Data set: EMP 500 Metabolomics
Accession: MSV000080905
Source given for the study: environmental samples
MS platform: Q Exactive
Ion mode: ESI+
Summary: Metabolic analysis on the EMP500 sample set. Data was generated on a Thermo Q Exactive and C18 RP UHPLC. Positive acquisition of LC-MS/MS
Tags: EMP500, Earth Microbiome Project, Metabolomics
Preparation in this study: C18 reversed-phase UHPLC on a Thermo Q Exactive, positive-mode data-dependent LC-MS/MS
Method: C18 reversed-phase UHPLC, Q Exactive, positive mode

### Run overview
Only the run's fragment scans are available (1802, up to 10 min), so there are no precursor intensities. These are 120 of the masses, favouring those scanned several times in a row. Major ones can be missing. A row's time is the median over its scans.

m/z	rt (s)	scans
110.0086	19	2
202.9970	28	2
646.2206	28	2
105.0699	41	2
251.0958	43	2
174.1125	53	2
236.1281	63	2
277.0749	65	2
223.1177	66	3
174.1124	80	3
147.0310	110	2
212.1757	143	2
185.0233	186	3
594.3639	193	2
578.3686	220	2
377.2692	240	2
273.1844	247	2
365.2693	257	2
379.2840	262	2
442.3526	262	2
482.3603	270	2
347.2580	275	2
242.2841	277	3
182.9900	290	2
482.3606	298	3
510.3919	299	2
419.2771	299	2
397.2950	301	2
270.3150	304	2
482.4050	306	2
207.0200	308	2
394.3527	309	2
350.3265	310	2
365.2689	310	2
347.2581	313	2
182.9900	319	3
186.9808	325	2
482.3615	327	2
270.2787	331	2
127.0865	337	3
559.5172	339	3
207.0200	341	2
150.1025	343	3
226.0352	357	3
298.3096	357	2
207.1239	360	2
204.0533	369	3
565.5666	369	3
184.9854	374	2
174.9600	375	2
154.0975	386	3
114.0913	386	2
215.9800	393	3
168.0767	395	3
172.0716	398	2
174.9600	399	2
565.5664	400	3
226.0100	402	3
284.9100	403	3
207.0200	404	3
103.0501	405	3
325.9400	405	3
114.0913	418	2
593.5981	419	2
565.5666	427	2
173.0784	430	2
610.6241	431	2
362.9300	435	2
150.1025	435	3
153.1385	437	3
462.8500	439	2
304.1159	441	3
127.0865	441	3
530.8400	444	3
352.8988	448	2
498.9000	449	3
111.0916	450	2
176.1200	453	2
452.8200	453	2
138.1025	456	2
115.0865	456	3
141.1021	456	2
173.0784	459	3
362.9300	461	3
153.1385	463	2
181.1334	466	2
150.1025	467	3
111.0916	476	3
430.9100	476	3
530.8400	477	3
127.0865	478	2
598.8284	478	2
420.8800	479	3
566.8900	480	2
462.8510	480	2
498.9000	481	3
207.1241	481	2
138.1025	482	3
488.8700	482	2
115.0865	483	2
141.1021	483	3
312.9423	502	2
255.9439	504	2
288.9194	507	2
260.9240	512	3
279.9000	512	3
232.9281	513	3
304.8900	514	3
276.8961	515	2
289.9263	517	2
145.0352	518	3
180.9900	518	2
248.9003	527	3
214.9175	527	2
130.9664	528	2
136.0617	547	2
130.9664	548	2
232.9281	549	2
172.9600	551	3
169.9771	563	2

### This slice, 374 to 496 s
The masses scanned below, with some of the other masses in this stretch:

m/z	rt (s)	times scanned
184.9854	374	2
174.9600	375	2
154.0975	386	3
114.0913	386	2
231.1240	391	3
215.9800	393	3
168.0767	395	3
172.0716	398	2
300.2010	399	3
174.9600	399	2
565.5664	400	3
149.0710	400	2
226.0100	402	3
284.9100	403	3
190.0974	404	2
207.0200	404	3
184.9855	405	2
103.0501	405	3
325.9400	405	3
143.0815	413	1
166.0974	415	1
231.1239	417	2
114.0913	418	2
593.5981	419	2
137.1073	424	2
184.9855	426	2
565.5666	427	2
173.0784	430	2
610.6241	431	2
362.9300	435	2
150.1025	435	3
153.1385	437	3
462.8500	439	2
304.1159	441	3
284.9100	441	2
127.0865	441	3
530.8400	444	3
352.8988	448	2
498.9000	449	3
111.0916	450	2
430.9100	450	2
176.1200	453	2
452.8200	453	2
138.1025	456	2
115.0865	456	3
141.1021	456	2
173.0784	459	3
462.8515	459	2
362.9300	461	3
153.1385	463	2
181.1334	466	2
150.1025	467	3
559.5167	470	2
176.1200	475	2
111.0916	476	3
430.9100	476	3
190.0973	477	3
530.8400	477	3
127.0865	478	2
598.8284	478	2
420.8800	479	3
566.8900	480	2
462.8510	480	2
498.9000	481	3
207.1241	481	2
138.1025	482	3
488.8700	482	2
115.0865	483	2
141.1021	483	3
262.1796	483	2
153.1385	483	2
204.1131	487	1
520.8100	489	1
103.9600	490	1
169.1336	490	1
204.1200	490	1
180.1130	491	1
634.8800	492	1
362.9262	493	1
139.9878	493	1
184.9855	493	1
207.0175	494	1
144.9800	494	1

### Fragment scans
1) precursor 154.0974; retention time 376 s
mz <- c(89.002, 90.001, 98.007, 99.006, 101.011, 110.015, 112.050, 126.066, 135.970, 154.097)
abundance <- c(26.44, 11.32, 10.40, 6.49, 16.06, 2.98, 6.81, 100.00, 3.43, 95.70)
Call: The ion is C7H12N3O+. Estimated probability 1.00.
Peak assignments:
- 154.097 = C7H12N3O+ (precursor)
- 126.066 = C5H8N3O+ (C2H4 lost)
- 112.050 = C4H6N3O+ (C3H6 lost)

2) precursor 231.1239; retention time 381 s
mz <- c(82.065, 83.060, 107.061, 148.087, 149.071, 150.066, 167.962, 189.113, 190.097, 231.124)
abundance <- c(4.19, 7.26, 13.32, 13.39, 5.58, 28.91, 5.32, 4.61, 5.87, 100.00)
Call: Ion C12H15N4O+, likely [M+H]+ of C12H14N4O; structure open. Estimated probability 0.95.
Ranked candidates for C12H14N4O [M+H]+:
- 0.06 Cc1cc(-n2c(C)nc(C)cc2=O)nc(C)n1 (in silico)
- 0.04 Cc1cc(N2N=C(C3CC3)CC2=O)nc(C)n1
- 0.90 not listed
Peak assignments:
- 231.124 = C12H15N4O+ (precursor)
- 190.097 = C10H12N3O+ (C2H3N lost)
- 189.113 = C10H13N4+ (C2H2O lost)
- 150.066 = C7H8N3O+ (C5H7N lost)
- 149.071 = C8H9N2O+ (C4H6N2 lost)
- 148.087 = C8H10N3+ (C4H5NO lost)
- 107.061 = C6H7N2+
- 83.060 = C4H7N2+
- 82.065 = C5H8N+

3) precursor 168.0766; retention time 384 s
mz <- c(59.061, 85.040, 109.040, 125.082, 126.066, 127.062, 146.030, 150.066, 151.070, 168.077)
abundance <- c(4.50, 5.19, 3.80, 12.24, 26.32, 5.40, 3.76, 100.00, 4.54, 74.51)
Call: Ion C7H10N3O2+, likely [M+H]+ of C7H9N3O2; structure open. Estimated probability 0.97.
Ranked candidates for C7H9N3O2 [M+H]+:
- 0.06 N-(6-methoxypyrimidin-4-yl)acetamide, COc1cc(NC(C)=O)ncn1
- 0.04 CC(=O)c1c(N)nc(C)[nH]c1=O (in silico)
- 0.03 N-(2-methyl-6-oxo-1H-pyrimidin-4-yl)acetamide, CC(=O)Nc1cc(=O)[nH]c(C)n1 (in silico)
- 0.87 not listed
Peak assignments:
- 168.077 = C7H10N3O2+ (precursor)
- 150.066 = C7H8N3O+ (H2O lost)
- 126.066 = C5H8N3O+ (C2H2O lost)
- 85.040 = C3H5N2O+ (C4H5NO lost)
- 59.061 = C2H7N2+

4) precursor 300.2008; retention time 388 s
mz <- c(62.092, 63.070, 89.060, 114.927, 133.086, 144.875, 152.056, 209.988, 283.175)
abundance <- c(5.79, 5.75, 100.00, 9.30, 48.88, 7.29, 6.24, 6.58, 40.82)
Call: Best structure, with high confidence: Hexaethylene glycol, OCCOCCOCCOCCOCCOCCO (C12H26O7, [M+NH4]+). Estimated probability 0.91. Class: Organooxygen compounds.
Ranked candidates for C12H26O7 [M+NH4]+:
- 0.91 Hexaethylene glycol, OCCOCCOCCOCCOCCOCCO
- 0.09 not listed
Peak assignments:
- 283.175 = C12H27O7+ (NH3 lost)
- 152.056 = C4H10NO5+
- 133.086 = C6H13O3+
- 89.060 = C4H9O2+

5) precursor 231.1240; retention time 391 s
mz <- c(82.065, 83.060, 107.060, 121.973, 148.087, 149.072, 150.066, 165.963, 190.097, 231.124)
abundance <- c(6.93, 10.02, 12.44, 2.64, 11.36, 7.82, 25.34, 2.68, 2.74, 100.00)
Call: Ion C12H15N4O+, likely [M+H]+ of C12H14N4O; structure open. Estimated probability 0.95.
Ranked candidates for C12H14N4O [M+H]+:
- 0.06 Cc1cc(-n2c(C)nc(C)cc2=O)nc(C)n1 (in silico)
- 0.04 Cc1cc(N2N=C(C3CC3)CC2=O)nc(C)n1
- 0.90 not listed
Peak assignments:
- 231.124 = C12H15N4O+ (precursor)
- 190.097 = C10H12N3O+ (C2H3N lost)
- 150.066 = C7H8N3O+ (C5H7N lost)
- 149.072 = C8H9N2O+ (C4H6N2 lost)
- 148.087 = C8H10N3+ (C4H5NO lost)
- 107.060 = C6H7N2+
- 83.060 = C4H7N2+
- 82.065 = C5H8N+

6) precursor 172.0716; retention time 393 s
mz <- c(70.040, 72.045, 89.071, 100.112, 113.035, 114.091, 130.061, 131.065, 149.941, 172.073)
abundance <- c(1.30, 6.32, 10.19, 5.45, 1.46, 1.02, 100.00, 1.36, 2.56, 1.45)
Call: Ion C6H10N3O3+, likely [M+H]+ of C6H9N3O3; structure open. Estimated probability 0.91.
Ranked candidates for C6H9N3O3 [M+H]+:
- 0.11 1-[2-(nitromethylidene)imidazolidin-1-yl]ethanone, CC(=O)N1CCNC1=C[N+](=O)[O-]
- 0.89 not listed
Peak assignments:
- 172.073 = C6H10N3O3+ (precursor)
- 130.061 = C4H8N3O2+ (C2H2O lost)
- 89.071 = C3H9N2O+ (C3HNO2 lost)
- 72.045 = C3H6NO+

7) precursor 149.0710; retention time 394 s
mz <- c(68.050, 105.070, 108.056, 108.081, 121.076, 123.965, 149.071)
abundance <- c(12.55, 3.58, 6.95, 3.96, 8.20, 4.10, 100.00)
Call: The ion is C8H9N2O+. Estimated probability 0.99.
Peak assignments:
- 149.071 = C8H9N2O+ (precursor)
- 121.076 = C7H9N2+ (CO lost)
- 68.050 = C4H6N+ (C4H3NO lost)

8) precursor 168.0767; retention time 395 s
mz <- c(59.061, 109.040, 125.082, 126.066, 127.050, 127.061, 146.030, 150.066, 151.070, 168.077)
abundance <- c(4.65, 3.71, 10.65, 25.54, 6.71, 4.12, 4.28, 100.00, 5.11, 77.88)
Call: Ion C7H10N3O2+, likely [M+H]+ of C7H9N3O2; structure open. Estimated probability 0.96.
Ranked candidates for C7H9N3O2 [M+H]+:
- 0.06 N-(6-methoxypyrimidin-4-yl)acetamide, COc1cc(NC(C)=O)ncn1
- 0.04 CC(=O)c1c(N)nc(C)[nH]c1=O (in silico)
- 0.03 N-(2-methyl-6-oxo-1H-pyrimidin-4-yl)acetamide, CC(=O)Nc1cc(=O)[nH]c(C)n1 (in silico)
- 0.87 not listed
Peak assignments:
- 168.077 = C7H10N3O2+ (precursor)
- 150.066 = C7H8N3O+ (H2O lost)
- 127.050 = C5H7N2O2+ (C2H3N lost)
- 126.066 = C5H8N3O+ (C2H2O lost)
- 59.061 = C2H7N2+

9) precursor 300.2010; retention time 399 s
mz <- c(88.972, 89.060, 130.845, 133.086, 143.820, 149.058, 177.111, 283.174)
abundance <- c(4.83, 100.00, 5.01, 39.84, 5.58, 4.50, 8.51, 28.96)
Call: Best structure, with high confidence: Hexaethylene glycol, OCCOCCOCCOCCOCCOCCO (C12H26O7, [M+NH4]+). Estimated probability 0.93. Class: Organooxygen compounds.
Ranked candidates for C12H26O7 [M+NH4]+:
- 0.93 Hexaethylene glycol, OCCOCCOCCOCCOCCOCCO
- 0.07 not listed
Peak assignments:
- 283.174 = C12H27O7+ (NH3 lost)
- 133.086 = C6H13O3+
- 89.060 = C4H9O2+

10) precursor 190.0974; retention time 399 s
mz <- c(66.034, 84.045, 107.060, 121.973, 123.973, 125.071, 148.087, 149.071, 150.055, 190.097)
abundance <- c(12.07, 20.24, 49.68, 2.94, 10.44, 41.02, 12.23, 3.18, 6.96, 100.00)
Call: Ion C10H12N3O+, likely [M+H]+ of C10H11N3O; structure open. Estimated probability 0.92.
Ranked candidates for C10H11N3O [M+H]+:
- 0.20 Cc1cc(C)n2c(=O)cc(C)nc2n1 (in silico)
- 0.80 not listed
Peak assignments:
- 190.097 = C10H12N3O+ (precursor)
- 149.071 = C8H9N2O+ (C2H3N lost)
- 148.087 = C8H10N3+ (C2H2O lost)
- 125.071 = C6H9N2O+ (C4H3N lost)
- 107.060 = C6H7N2+ (C4H5NO lost)
- 84.045 = C4H6NO+
- 66.034 = C4H4N+

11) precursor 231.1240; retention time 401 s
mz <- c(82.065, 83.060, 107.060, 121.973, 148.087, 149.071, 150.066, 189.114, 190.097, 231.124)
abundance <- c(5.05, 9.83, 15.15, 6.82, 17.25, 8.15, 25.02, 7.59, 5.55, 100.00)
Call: Ion C12H15N4O+, likely [M+H]+ of C12H14N4O; structure open. Estimated probability 0.95.
Ranked candidates for C12H14N4O [M+H]+:
- 0.06 Cc1cc(-n2c(C)nc(C)cc2=O)nc(C)n1 (in silico)
- 0.04 Cc1cc(N2N=C(C3CC3)CC2=O)nc(C)n1
- 0.90 not listed
Peak assignments:
- 231.124 = C12H15N4O+ (precursor)
- 190.097 = C10H12N3O+ (C2H3N lost)
- 189.114 = C10H13N4+ (C2H2O lost)
- 150.066 = C7H8N3O+ (C5H7N lost)
- 149.071 = C8H9N2O+ (C4H6N2 lost)
- 148.087 = C8H10N3+ (C4H5NO lost)
- 107.060 = C6H7N2+
- 83.060 = C4H7N2+
- 82.065 = C5H8N+

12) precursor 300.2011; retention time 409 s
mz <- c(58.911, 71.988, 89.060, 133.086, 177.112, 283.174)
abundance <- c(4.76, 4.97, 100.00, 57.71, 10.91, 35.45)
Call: Best structure, with high confidence: Hexaethylene glycol, OCCOCCOCCOCCOCCOCCO (C12H26O7, [M+NH4]+). Estimated probability 0.94. Class: Organooxygen compounds.
Ranked candidates for C12H26O7 [M+NH4]+:
- 0.94 Hexaethylene glycol, OCCOCCOCCOCCOCCOCCO
- 0.06 not listed
Peak assignments:
- 283.174 = C12H27O7+ (NH3 lost)
- 133.086 = C6H13O3+
- 89.060 = C4H9O2+

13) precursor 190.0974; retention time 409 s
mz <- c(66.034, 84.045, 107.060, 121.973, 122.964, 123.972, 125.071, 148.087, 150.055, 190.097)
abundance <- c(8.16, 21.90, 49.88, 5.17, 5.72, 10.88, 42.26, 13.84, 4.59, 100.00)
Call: Ion C10H12N3O+, likely [M+H]+ of C10H11N3O; structure open. Estimated probability 0.92.
Ranked candidates for C10H11N3O [M+H]+:
- 0.20 Cc1cc(C)n2c(=O)cc(C)nc2n1 (in silico)
- 0.80 not listed
Peak assignments:
- 190.097 = C10H12N3O+ (precursor)
- 148.087 = C8H10N3+ (C2H2O lost)
- 125.071 = C6H9N2O+ (C4H3N lost)
- 107.060 = C6H7N2+ (C4H5NO lost)
- 84.045 = C4H6NO+
- 66.034 = C4H4N+

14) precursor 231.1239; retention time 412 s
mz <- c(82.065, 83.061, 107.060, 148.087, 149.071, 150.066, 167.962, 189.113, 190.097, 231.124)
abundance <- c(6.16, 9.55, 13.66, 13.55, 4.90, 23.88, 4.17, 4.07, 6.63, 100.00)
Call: Ion C12H15N4O+, likely [M+H]+ of C12H14N4O; structure open. Estimated probability 0.95.
Ranked candidates for C12H14N4O [M+H]+:
- 0.06 Cc1cc(-n2c(C)nc(C)cc2=O)nc(C)n1 (in silico)
- 0.04 Cc1cc(N2N=C(C3CC3)CC2=O)nc(C)n1
- 0.90 not listed
Peak assignments:
- 231.124 = C12H15N4O+ (precursor)
- 190.097 = C10H12N3O+ (C2H3N lost)
- 189.113 = C10H13N4+ (C2H2O lost)
- 150.066 = C7H8N3O+ (C5H7N lost)
- 149.071 = C8H9N2O+ (C4H6N2 lost)
- 148.087 = C8H10N3+ (C4H5NO lost)
- 107.060 = C6H7N2+
- 83.061 = C4H7N2+
- 82.065 = C5H8N+

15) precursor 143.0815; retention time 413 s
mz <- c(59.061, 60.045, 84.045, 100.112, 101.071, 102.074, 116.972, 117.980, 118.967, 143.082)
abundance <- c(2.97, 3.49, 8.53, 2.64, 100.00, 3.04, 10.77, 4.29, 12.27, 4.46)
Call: Ion C6H11N2O2+, likely [M+H]+ of C6H10N2O2; structure open. Estimated probability 0.92.
Ranked candidates for C6H10N2O2 [M+H]+:
- 0.22 N-[(Z)-2-acetamidoethenyl]acetamide, CC(=O)NC=CNC(C)=O
- 0.09 CC(=O)N=C(C)NC(C)=O (in silico)
- 0.69 not listed
Peak assignments:
- 143.082 = C6H11N2O2+ (precursor)
- 101.071 = C4H9N2O+ (C2H2O lost)
- 84.045 = C4H6NO+ (C2H5NO lost)

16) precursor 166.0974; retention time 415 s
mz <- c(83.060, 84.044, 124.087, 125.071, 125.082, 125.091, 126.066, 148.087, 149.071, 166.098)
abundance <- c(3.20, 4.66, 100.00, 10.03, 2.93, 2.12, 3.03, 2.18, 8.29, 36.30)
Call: The ion is C8H12N3O+. Estimated probability 1.00. Class: Organonitrogen compounds.
Peak assignments:
- 166.098 = C8H12N3O+ (precursor)
- 149.071 = C8H9N2O+ (NH3 lost)
- 125.071 = C6H9N2O+ (C2H3N lost)
- 124.087 = C6H10N3+ (C2H2O lost)
- 84.044 = C4H6NO+ (C4H6N2 lost)

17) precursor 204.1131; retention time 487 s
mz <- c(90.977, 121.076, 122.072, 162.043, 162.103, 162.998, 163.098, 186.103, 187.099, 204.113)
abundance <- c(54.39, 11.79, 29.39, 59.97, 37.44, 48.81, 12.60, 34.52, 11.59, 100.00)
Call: Best ion formula, uncertain: C11H14N3O+. The call may need more than this one scan.

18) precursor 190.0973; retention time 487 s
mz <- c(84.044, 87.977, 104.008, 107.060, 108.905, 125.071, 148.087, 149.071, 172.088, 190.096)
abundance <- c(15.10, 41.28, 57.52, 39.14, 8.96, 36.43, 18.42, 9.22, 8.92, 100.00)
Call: Best ion formula, uncertain: C10H12N3O+. Estimated probability 0.66.
Ranked candidates for C10H11N3O [M+H]+:
- 0.11 Cc1cc(C)n2c(=O)cc(C)nc2n1 (in silico)
- 0.89 not listed
Peak assignments:
- 190.096 = C10H12N3O+ (precursor)
- 172.088 = C10H10N3+ (H2O lost)
- 149.071 = C8H9N2O+ (C2H3N lost)
- 148.087 = C8H10N3+ (C2H2O lost)
- 125.071 = C6H9N2O+ (C4H3N lost)
- 107.060 = C6H7N2+ (C4H5NO lost)
- 84.044 = C4H6NO+

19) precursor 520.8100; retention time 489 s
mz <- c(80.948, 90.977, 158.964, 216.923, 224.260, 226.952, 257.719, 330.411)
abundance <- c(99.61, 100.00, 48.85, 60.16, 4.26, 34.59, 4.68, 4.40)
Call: Reads as inorganic or metal-containing ion. Estimated probability 0.80.

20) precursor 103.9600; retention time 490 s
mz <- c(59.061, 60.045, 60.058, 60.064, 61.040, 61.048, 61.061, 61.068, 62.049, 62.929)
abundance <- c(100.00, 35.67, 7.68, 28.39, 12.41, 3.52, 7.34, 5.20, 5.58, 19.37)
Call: No formula scored well. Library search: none.

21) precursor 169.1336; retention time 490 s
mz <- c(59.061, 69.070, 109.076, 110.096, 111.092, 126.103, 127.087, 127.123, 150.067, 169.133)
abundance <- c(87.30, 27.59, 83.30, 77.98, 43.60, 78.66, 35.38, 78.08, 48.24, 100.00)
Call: Ion C9H17N2O+, likely [M+H]+ of C9H16N2O; structure open. Estimated probability 0.82.
Peak assignments:
- 169.133 = C9H17N2O+ (precursor)
- 127.123 = C7H15N2+ (C2H2O lost)
- 127.087 = C6H11N2O+ (C3H6 lost)
- 111.092 = C6H11N2+ (C3H6O lost)
- 110.096 = C7H12N+ (C2H5NO lost)
- 109.076 = C6H9N2+ (C3H8O lost)
- 69.070 = C5H9+
- 59.061 = C2H7N2+

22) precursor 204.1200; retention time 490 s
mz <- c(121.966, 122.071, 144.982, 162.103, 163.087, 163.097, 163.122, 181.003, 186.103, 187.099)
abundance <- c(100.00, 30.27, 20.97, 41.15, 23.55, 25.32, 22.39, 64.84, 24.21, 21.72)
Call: No formula scored well. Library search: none.

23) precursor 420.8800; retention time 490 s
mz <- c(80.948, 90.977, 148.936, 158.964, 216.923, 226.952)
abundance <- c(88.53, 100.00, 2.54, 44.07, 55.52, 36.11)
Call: Reads as inorganic or metal-containing ion. Estimated probability 0.80.

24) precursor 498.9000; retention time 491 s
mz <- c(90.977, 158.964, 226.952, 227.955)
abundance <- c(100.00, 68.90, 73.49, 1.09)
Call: Reads as salt cluster ion. Estimated probability 0.96.

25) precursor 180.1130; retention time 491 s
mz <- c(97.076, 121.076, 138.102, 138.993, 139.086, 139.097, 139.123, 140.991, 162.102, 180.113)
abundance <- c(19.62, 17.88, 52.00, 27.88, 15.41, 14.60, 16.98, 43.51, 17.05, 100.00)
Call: Ion C9H14N3O+, likely [M+H]+ of C9H13N3O; structure open. Estimated probability 0.77.
Peak assignments:
- 180.113 = C9H14N3O+ (precursor)
- 162.102 = C9H12N3+ (H2O lost)
- 139.086 = C7H11N2O+ (C2H3N lost)
- 138.102 = C7H12N3+ (C2H2O lost)
- 121.076 = C7H9N2+ (C2H5NO lost)
- 97.076 = C5H9N2+ (C4H5NO lost)

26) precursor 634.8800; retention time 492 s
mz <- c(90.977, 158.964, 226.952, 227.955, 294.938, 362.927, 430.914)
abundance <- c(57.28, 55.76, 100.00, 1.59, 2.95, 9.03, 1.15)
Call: Reads as salt cluster ion. Estimated probability 0.80.

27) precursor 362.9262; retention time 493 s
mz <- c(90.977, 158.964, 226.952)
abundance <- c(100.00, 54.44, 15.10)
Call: Reads as salt cluster ion. Estimated probability 0.94.

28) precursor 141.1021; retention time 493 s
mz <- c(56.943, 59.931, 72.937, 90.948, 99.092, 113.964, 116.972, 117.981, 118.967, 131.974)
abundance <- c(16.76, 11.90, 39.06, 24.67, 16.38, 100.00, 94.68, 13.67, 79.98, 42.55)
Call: Best ion formula, uncertain: C7H13N2O+. Much of the strong signal is not assigned to this ion.

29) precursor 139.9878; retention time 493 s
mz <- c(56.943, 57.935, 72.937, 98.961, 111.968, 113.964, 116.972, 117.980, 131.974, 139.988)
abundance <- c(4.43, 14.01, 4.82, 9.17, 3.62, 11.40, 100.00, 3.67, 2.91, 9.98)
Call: Reads as inorganic or metal-containing ion. Estimated probability 0.80.

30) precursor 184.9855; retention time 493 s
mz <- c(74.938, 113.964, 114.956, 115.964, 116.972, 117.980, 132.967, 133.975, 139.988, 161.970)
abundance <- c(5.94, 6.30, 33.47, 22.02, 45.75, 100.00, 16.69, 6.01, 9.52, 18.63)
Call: Reads as inorganic or metal-containing ion. Estimated probability 0.80.

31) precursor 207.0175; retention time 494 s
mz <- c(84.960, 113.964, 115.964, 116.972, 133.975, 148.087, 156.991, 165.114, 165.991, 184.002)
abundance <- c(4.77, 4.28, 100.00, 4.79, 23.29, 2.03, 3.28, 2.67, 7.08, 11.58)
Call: Reads as inorganic or metal-containing ion. A better scan would help confirm this. Estimated probability 0.78.

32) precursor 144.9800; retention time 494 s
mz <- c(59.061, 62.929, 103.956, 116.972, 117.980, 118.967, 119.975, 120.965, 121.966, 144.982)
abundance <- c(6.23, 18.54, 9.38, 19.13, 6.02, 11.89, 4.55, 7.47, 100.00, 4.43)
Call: Reads as inorganic or metal-containing ion. Estimated probability 0.80.

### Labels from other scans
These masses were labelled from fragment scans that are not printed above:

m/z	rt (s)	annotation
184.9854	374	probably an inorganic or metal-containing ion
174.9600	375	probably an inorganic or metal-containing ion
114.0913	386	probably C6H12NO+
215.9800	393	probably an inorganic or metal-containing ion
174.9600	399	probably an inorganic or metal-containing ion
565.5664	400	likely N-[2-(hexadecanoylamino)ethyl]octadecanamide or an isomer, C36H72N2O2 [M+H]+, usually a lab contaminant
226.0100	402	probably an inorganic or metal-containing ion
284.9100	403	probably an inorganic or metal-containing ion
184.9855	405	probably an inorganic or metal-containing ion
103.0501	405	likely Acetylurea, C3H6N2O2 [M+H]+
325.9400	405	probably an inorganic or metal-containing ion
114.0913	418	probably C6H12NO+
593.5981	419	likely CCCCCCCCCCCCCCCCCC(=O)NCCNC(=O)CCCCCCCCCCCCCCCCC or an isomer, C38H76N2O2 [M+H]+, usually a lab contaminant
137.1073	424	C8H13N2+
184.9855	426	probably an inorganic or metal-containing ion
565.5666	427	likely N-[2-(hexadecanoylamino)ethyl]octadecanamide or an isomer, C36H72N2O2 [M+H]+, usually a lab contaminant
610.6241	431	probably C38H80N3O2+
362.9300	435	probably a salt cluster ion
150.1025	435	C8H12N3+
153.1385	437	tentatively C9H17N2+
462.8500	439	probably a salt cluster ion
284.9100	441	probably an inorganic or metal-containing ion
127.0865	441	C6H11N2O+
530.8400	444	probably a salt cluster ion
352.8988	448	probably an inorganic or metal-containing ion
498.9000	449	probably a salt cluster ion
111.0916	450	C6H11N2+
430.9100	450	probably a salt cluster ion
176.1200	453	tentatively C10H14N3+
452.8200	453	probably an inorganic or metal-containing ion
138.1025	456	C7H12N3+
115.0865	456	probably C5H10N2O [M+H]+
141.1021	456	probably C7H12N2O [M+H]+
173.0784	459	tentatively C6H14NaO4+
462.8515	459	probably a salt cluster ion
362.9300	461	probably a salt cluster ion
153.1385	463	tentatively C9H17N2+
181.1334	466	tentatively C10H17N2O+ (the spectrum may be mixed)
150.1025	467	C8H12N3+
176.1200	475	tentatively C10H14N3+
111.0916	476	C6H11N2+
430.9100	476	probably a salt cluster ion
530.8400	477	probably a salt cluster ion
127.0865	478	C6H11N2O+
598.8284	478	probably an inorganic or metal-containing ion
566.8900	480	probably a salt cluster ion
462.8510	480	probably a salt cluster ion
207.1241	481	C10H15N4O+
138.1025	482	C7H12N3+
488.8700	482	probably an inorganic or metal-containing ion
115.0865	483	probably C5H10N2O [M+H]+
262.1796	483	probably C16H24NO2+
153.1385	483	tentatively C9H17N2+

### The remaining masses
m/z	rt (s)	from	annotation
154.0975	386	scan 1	C7H12N3O+
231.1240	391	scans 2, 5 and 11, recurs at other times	probably C12H14N4O [M+H]+ (perhaps background, or a peak's tail)
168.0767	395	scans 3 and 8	probably C7H9N3O2 [M+H]+
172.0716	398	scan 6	probably C6H9N3O3 [M+H]+
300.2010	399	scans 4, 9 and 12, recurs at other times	Hexaethylene glycol, C12H26O7 [M+NH4]+, usually a lab contaminant (perhaps background, or a peak's tail)
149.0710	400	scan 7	C8H9N2O+
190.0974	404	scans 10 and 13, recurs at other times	probably C10H11N3O [M+H]+ (perhaps background, or a peak's tail)
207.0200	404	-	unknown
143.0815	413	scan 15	probably C6H10N2O2 [M+H]+
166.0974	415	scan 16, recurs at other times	C8H12N3O+ (perhaps background, or a peak's tail)
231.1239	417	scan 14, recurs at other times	probably C12H14N4O [M+H]+ (perhaps background, or a peak's tail)
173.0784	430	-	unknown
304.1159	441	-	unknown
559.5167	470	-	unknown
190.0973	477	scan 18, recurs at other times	tentatively C10H12N3O+ (perhaps background, or a peak's tail)
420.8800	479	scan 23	probably an inorganic or metal-containing ion
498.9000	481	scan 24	probably a salt cluster ion
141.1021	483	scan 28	tentatively C7H13N2O+ (the spectrum may be mixed)
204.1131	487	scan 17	tentatively C11H14N3O+
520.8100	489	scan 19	probably an inorganic or metal-containing ion
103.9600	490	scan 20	unknown
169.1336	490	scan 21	probably C9H16N2O [M+H]+
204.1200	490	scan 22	unknown
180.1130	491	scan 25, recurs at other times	probably C9H13N3O [M+H]+ (perhaps background, or a peak's tail)
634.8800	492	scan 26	probably a salt cluster ion
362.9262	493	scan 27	probably a salt cluster ion
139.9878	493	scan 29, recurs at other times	probably an inorganic or metal-containing ion (perhaps background, or a peak's tail)
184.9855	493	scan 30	probably an inorganic or metal-containing ion
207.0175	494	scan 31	probably an inorganic or metal-containing ion
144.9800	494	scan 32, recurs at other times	probably an inorganic or metal-containing ion (perhaps background, or a peak's tail)